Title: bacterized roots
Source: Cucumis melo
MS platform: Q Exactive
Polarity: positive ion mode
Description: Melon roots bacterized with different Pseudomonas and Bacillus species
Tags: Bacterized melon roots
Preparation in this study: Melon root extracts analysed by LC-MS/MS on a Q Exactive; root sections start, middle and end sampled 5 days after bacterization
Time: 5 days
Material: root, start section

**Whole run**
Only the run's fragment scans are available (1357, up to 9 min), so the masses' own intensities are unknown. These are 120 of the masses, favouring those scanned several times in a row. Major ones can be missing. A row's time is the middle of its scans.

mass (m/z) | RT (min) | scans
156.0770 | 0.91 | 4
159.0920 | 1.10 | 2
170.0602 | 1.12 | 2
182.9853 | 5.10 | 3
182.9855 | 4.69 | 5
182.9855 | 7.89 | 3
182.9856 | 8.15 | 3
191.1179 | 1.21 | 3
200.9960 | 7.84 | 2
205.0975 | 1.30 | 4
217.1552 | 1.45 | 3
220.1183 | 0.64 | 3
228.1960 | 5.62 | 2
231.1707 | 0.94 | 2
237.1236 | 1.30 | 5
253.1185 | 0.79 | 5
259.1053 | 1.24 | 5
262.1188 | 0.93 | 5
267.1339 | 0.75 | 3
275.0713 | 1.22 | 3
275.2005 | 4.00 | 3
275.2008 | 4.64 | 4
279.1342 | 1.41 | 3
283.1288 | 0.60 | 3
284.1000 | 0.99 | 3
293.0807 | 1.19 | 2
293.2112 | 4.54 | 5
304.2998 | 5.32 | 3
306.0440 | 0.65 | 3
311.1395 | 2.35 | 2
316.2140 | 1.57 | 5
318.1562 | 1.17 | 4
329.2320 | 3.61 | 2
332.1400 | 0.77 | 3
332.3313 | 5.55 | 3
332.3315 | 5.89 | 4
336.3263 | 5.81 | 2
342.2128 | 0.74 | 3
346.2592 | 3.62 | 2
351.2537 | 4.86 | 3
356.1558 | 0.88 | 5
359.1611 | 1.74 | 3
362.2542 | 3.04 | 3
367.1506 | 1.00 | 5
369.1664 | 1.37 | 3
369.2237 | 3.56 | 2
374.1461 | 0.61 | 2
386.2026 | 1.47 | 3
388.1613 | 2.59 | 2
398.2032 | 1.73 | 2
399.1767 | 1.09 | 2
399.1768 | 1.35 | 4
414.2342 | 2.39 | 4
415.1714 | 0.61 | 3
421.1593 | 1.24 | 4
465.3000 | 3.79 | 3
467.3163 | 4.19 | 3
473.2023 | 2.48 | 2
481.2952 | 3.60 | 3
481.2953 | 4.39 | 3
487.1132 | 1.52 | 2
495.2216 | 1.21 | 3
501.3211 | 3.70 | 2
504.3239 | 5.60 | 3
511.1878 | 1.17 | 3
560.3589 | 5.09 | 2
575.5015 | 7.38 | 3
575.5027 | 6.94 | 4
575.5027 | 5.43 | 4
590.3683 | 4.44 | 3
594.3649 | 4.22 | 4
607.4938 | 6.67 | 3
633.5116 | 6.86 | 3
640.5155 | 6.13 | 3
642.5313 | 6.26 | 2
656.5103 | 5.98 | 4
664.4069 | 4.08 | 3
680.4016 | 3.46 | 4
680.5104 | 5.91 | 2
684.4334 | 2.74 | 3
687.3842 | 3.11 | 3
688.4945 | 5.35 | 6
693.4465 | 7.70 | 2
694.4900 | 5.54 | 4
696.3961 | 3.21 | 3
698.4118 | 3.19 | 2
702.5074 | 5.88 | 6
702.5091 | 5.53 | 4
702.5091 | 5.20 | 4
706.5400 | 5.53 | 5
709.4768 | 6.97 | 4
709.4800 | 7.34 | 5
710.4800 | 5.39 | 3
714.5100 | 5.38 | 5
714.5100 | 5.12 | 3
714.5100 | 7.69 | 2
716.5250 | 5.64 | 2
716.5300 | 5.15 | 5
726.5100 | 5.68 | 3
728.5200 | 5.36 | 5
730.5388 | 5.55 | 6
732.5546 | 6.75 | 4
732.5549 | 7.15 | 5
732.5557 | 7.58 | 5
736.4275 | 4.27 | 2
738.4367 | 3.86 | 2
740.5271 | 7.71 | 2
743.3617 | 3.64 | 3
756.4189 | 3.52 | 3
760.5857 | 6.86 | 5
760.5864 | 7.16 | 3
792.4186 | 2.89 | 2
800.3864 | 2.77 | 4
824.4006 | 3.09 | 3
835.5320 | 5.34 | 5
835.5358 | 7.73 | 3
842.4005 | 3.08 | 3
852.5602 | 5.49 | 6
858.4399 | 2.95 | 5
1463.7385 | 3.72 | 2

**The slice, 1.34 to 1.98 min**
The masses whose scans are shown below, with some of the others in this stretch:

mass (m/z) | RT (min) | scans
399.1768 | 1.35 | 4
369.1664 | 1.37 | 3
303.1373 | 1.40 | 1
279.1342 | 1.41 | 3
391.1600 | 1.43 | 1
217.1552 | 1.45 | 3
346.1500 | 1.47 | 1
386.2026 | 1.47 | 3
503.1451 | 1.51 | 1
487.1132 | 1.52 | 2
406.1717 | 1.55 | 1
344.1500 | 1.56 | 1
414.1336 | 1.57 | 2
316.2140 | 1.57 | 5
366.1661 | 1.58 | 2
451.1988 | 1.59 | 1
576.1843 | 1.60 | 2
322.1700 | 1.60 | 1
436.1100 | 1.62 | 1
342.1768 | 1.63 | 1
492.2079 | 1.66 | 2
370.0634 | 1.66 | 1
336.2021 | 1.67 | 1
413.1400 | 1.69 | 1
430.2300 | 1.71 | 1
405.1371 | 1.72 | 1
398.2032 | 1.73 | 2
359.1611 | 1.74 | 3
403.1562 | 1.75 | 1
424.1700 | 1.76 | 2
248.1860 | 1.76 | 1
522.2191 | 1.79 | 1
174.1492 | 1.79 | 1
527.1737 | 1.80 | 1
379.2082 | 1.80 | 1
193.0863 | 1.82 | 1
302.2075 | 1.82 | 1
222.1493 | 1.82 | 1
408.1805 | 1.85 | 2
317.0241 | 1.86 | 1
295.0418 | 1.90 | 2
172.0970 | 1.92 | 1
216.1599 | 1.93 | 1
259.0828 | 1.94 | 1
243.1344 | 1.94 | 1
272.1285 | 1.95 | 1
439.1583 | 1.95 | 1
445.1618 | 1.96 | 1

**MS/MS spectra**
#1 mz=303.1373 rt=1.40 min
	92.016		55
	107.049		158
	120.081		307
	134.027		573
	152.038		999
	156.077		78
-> Candidate ion formulas, none certain: C13H23N2O4S+, score 0.80. If right, neutral C13H22N2O4S, [M+H]+. Assuming C13H23N2O4S+: fragments: 152.038 C4H10NO3S+, 134.027 C4H8NO2S+, 120.081 C8H10N+, 107.049 C7H7O+, 92.016 C2H6NOS+.

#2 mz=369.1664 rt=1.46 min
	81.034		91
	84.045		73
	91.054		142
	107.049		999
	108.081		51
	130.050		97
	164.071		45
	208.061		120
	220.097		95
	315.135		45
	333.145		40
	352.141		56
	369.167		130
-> Ion C17H25N2O7+, likely [M+H]+ of C17H24N2O7; structure open. Estimated probability 0.86.
Peak assignments: 81.034 C5H5O+; 84.045 C4H6NO+; 91.054 C7H7+; 107.049 C7H7O+; 108.081 C7H10N+; 130.050 C5H8NO3+; 164.071 C9H10NO2+; 208.061 C10H10NO4+; 220.097 C12H14NO3+; 315.135 C17H19N2O4+; 333.145 C17H21N2O5+; 369.167 C17H25N2O7+ (precursor)

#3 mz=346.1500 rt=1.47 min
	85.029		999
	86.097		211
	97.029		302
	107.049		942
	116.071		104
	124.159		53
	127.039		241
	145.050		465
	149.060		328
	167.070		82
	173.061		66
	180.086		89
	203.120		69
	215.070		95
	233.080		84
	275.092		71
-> The ion is C15H24NO8+. Estimated probability 1.00. Likely class: Organooxygen compounds.
Peak assignments: 85.029 C4H5O2+; 97.029 C5H5O2+; 107.049 C7H7O+; 127.039 C6H7O3+; 145.050 C6H9O4+; 149.060 C9H9O2+; 167.070 C9H11O3+; 173.061 C11H9O2+; 180.086 C6H14NO5+; 215.070 C13H11O3+; 233.080 C13H13O4+; 275.092 C15H15O5+

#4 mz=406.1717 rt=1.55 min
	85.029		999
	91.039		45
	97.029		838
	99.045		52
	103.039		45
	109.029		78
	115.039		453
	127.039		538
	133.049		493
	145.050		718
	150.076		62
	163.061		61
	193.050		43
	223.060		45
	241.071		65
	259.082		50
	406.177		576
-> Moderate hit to Phenyl 6-O-[(2R,3R,4R)-3,4-dihydroxy-4-(hydroxymethyl)tetrahydro-2-furanyl]-beta-D-glucopyranoside, OCC1(O)COC(OCC2OC(Oc3ccccc3)C(O)C(O)C2O)C1O; C17H24O10 as [M+NH4]+. The formula is firmer than the structure.
Peak assignments: 85.029 C4H5O2+; 97.029 C5H5O2+; 109.029 C6H5O2+; 115.039 C5H7O3+; 127.039 C6H7O3+; 133.049 C5H9O4+; 145.050 C6H9O4+; 150.076 C5H12NO4+; 163.061 C6H11O5+; 223.060 C11H11O5+; 241.071 C11H13O6+; 259.082 C11H15O7+

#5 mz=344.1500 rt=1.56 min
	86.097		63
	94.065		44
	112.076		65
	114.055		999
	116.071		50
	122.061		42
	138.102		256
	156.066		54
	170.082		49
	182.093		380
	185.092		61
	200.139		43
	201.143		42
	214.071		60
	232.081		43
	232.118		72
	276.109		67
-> Ion formula probably C19H22NO5+. The call may need more than this one scan. Estimated probability 0.65.
Peak assignments: 156.066 C7H10NO3+; 170.082 C8H12NO3+; 214.071 C9H12NO5+

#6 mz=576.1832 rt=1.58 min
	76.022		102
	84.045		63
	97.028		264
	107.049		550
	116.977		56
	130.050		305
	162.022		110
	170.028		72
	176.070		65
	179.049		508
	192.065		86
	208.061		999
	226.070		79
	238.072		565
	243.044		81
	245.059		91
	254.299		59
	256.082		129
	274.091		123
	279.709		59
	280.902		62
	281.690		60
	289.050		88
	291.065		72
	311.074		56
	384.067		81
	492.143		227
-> Ion C23H34N3O12S+, likely [M+H]+ of C23H33N3O12S; structure open. Estimated probability 0.96. Likely class: Carboxylic acids and derivatives.
Peak assignments: 76.022 C2H6NS+; 84.045 C4H6NO+; 97.028 C5H5O2+; 107.049 C7H7O+; 130.050 C5H8NO3+; 162.022 C5H8NO3S+; 176.070 C10H10NO2+; 192.065 C10H10NO3+; 208.061 C10H10NO4+; 226.070 C10H12NO5+; 238.072 C11H12NO5+; 256.082 C11H14NO6+; 274.091 C11H16NO7+; 384.067 C14H14N3O10+; 492.143 C22H26N3O8S+

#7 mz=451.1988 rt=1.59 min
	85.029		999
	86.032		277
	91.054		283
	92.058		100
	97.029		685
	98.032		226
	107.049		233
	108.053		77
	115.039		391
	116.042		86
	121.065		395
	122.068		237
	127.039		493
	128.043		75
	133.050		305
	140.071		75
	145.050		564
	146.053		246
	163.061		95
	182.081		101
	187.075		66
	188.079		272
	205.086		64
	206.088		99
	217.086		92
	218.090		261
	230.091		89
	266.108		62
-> Small ions: 127.039 C6H7O3+, 115.039 C5H7O3+, 97.029 C5H5O2+, 91.054 C7H7+, 85.029 C4H5O2+. Possible markers: 91.054 (benzyl or tropylium).

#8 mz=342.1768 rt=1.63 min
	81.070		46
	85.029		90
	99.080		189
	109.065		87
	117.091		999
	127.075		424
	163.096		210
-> Ion C13H28NO9+, likely [M+NH4]+ of C13H24O9; structure open. Estimated probability 0.99.
Peak assignments: 81.070 C6H9+; 85.029 C4H5O2+; 99.080 C6H11O+; 109.065 C7H9O+; 117.091 C6H13O2+; 127.075 C7H11O2+; 163.096 C7H15O4+

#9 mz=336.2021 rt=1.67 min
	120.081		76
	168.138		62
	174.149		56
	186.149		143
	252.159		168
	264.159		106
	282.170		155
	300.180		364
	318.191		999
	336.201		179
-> Ion C15H30NO7+, likely [M+H]+ of C15H29NO7; structure open. Estimated probability 0.80.
Peak assignments: 120.081 C8H10N+; 168.138 C10H18NO+; 174.149 C9H20NO2+; 186.149 C10H20NO2+; 252.159 C14H22NO3+; 264.159 C15H22NO3+; 282.170 C15H24NO4+; 300.180 C15H26NO5+; 318.191 C15H28NO6+; 336.201 C15H30NO7+ (precursor)
Ranked candidates for C15H29NO7 [M+H]+: O=C(O)CCCCCCCCNCC1OC(O)(CO)C(O)C1O: 0.07; O=C(O)CCCCCCCCNCC(=O)C(O)C(O)C(O)CO (in silico): 0.04; not listed: 0.89

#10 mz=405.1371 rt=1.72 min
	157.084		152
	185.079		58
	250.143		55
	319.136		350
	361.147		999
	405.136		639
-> Ion C15H26NaO11+, likely [M+Na]+ of C15H26O11; structure open. Estimated probability 0.97.
Peak assignments: 157.084 C6H14NaO3+; 185.079 C7H14NaO4+; 319.136 C12H24NaO8+; 361.147 C14H26NaO9+; 405.136 C15H26NaO11+ (precursor)

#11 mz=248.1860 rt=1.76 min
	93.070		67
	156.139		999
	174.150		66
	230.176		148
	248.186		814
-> Ion C12H26NO4+, likely [M+H]+ of C12H25NO4; structure open. Estimated probability 0.99. Likely class: Glycerolipids.
Peak assignments: 93.070 C7H9+; 156.139 C9H18NO+; 174.150 C9H20NO2+; 230.176 C12H24NO3+; 248.186 C12H26NO4+ (precursor)
Ranked candidates for C12H25NO4 [M+H]+: NCCCCCCCCC(=O)OCC(O)CO (in silico): 0.18; not listed: 0.82

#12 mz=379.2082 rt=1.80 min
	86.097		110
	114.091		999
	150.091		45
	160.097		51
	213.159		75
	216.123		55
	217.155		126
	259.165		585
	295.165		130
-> Ion C16H31N2O8+, likely [M+H]+ of C16H30N2O8; structure open. Estimated probability 0.96. Likely class: Carboxylic acids and derivatives.
Peak assignments: 86.097 C5H12N+; 114.091 C6H12NO+; 150.091 C9H12NO+; 160.097 C7H14NO3+; 213.159 C11H21N2O2+; 216.123 C10H18NO4+; 217.155 C10H21N2O3+; 259.165 C12H23N2O4+; 295.165 C15H23N2O4+

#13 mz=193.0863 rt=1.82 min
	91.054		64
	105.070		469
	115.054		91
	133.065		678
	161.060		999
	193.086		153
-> The ion is C11H13O3+. Estimated probability 1.00. Likely class: Phenols.
Peak assignments: 91.054 C7H7+; 105.070 C8H9+; 115.054 C9H7+; 133.065 C9H9O+; 161.060 C10H9O2+; 193.086 C11H13O3+ (precursor)

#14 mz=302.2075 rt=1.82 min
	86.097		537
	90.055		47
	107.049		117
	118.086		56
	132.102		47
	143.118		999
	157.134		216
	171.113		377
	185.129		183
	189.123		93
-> Ion C14H28N3O4+, likely [M+H]+ of C14H27N3O4; structure open. Estimated probability 0.99.
Peak assignments: 86.097 C5H12N+; 90.055 C3H8NO2+; 107.049 C7H7O+; 118.086 C5H12NO2+; 132.102 C6H14NO2+; 143.118 C7H15N2O+; 157.134 C8H17N2O+; 171.113 C8H15N2O2+; 185.129 C9H17N2O2+; 189.123 C8H17N2O3+
Ranked candidates for C14H27N3O4 [M+H]+: Ala-Val-Leu, CC(C)CC(NC(=O)C(NC(=O)C(C)N)C(C)C)C(=O)O: 0.09; Ala-Val-Ile, CCC(C)C(NC(=O)C(NC(=O)C(C)N)C(C)C)C(=O)O: 0.06; not listed: 0.85

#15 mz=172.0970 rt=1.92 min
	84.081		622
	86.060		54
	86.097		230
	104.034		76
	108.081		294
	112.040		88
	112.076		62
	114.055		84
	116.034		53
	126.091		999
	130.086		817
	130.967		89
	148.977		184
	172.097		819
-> Ion C8H14NO3+, likely [M+H]+ of C8H13NO3; structure open. Estimated probability 0.89.
Peak assignments: 84.081 C5H10N+; 86.060 C4H8NO+; 86.097 C5H12N+; 104.034 C3H6NO3+; 108.081 C7H10N+; 112.040 C5H6NO2+; 112.076 C6H10NO+; 114.055 C5H8NO2+; 116.034 C4H6NO3+; 126.091 C7H12NO+; 130.086 C6H12NO2+; 172.097 C8H14NO3+ (precursor)

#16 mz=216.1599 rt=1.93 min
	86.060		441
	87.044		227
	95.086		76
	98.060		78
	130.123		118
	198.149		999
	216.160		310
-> Ion C11H22NO3+, likely [M+H]+ of C11H21NO3; structure open. Estimated probability 0.93. Likely class: Carboxylic acids and derivatives.
Peak assignments: 86.060 C4H8NO+; 87.044 C4H7O2+; 95.086 C7H11+; 98.060 C5H8NO+; 130.123 C7H16NO+; 198.149 C11H20NO2+; 216.160 C11H22NO3+ (precursor)

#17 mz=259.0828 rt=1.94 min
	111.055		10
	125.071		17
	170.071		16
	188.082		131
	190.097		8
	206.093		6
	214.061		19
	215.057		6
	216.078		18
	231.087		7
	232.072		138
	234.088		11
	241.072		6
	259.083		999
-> The ion is C12H11N4O3+. Estimated probability 1.00.
Peak assignments: 111.055 C5H7N2O+; 170.071 C10H8N3+; 188.082 C10H10N3O+; 214.061 C11H8N3O2+; 215.057 C10H7N4O2+; 216.078 C11H10N3O2+; 231.087 C11H11N4O2+; 232.072 C11H10N3O3+; 241.072 C12H9N4O2+; 259.083 C12H11N4O3+ (precursor)

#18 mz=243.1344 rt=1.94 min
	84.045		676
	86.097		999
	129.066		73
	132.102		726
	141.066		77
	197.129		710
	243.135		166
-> Ion C11H19N2O4+, likely [M+H]+ of C11H18N2O4; structure open. Estimated probability 0.83. Likely class: Carboxylic acids and derivatives.
Peak assignments: 84.045 C4H6NO+; 86.097 C5H12N+; 129.066 C5H9N2O2+; 132.102 C6H14NO2+; 141.066 C6H9N2O2+; 197.129 C10H17N2O2+; 243.135 C11H19N2O4+ (precursor)
Ranked candidates for C11H18N2O4 [M+H]+: 3-(5-butan-2-yl-3,6-dioxopiperazin-2-yl)propanoic acid, CCC(C)C1NC(=O)C(CCC(=O)O)NC1=O: 0.05; PyroglutamylIsoleucine, CCC(C)C(NC(=O)C1CCC(=O)N1)C(=O)O: 0.05; Pyroglutamylleucine, CC(C)CC(NC(=O)C1CCC(=O)N1)C(=O)O: 0.05; not listed: 0.85

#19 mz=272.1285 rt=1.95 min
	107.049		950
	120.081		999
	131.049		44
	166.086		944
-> Level 2: C16H17NO3 | [M+H]+ | c1ccc(CC(NCc2ccccc2O)C(=O)O)cc1.
Peak assignments: 107.049 C7H7O+; 120.081 C8H10N+ phenylalanine immonium; 131.049 C9H7O+; 166.086 C9H12NO2+

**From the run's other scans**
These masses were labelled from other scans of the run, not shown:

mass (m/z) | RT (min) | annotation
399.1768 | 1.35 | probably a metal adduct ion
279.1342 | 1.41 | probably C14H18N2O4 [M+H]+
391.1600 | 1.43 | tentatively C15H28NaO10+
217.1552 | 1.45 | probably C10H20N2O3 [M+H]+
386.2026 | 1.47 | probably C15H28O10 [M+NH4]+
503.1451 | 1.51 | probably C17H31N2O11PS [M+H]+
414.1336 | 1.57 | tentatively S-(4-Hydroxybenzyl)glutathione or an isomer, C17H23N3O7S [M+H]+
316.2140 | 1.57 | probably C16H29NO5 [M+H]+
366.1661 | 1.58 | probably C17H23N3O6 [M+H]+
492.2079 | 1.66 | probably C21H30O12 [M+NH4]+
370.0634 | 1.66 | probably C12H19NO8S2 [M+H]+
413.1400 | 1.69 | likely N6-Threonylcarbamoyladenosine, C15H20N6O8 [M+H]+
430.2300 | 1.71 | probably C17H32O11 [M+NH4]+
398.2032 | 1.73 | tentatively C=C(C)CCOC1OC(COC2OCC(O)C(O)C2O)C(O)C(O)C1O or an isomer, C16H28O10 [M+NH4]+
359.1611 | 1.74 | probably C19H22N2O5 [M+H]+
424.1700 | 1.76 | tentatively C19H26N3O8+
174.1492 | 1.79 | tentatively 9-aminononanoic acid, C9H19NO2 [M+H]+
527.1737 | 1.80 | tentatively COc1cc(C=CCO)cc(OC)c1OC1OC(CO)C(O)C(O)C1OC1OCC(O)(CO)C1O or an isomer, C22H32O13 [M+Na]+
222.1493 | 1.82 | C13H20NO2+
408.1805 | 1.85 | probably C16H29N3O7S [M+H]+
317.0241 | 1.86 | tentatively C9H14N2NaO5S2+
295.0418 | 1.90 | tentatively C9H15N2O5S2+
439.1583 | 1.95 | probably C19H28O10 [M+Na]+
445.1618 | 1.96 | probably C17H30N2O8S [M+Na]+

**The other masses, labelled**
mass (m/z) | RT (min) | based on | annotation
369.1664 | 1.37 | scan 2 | probably C17H24N2O7 [M+H]+
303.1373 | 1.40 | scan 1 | unassigned
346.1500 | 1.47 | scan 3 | C15H24NO8+
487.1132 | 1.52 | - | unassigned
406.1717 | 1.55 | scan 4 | tentatively Phenyl 6-O-[(2R,3R,4R)-3,4-dihydroxy-4-(hydroxymethyl)tetrahydro-2-furanyl]-beta-D-glucopyranoside or an isomer, C17H24O10 [M+NH4]+
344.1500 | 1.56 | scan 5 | tentatively C19H22NO5+
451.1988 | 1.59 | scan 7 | unassigned
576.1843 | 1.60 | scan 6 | probably C23H33N3O12S [M+H]+
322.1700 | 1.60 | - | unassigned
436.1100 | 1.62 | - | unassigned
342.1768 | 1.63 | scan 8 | probably C13H24O9 [M+NH4]+
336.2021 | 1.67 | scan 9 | probably C15H29NO7 [M+H]+
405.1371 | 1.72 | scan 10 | probably C15H26O11 [M+Na]+
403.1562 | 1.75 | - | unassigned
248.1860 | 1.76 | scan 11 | probably C12H25NO4 [M+H]+
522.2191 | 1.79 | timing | probably [M+NH4]+ of the molecule that gives 527.1737 (C22H32O13)
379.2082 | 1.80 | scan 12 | probably C16H30N2O8 [M+H]+
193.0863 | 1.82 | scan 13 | C11H13O3+
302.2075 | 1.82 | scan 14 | probably C14H27N3O4 [M+H]+
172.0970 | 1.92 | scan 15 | probably C8H13NO3 [M+H]+
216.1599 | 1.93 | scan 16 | probably C11H21NO3 [M+H]+
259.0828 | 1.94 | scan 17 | C12H11N4O3+
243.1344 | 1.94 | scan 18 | probably C11H18N2O4 [M+H]+
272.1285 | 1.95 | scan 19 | putatively O=C(O)C(Cc1ccccc1)NCc1ccccc1O, C16H17NO3 [M+H]+

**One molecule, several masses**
- At 1.80 min, 2 masses probably come from one molecule, tentatively COc1cc(C=CCO)cc(OC)c1OC1OC(CO)C(O)C(O)C1OC1OCC(O)(CO)C1O or an isomer (C22H32O13): 527.1737 [M+Na]+ and 522.2191 [M+NH4]+.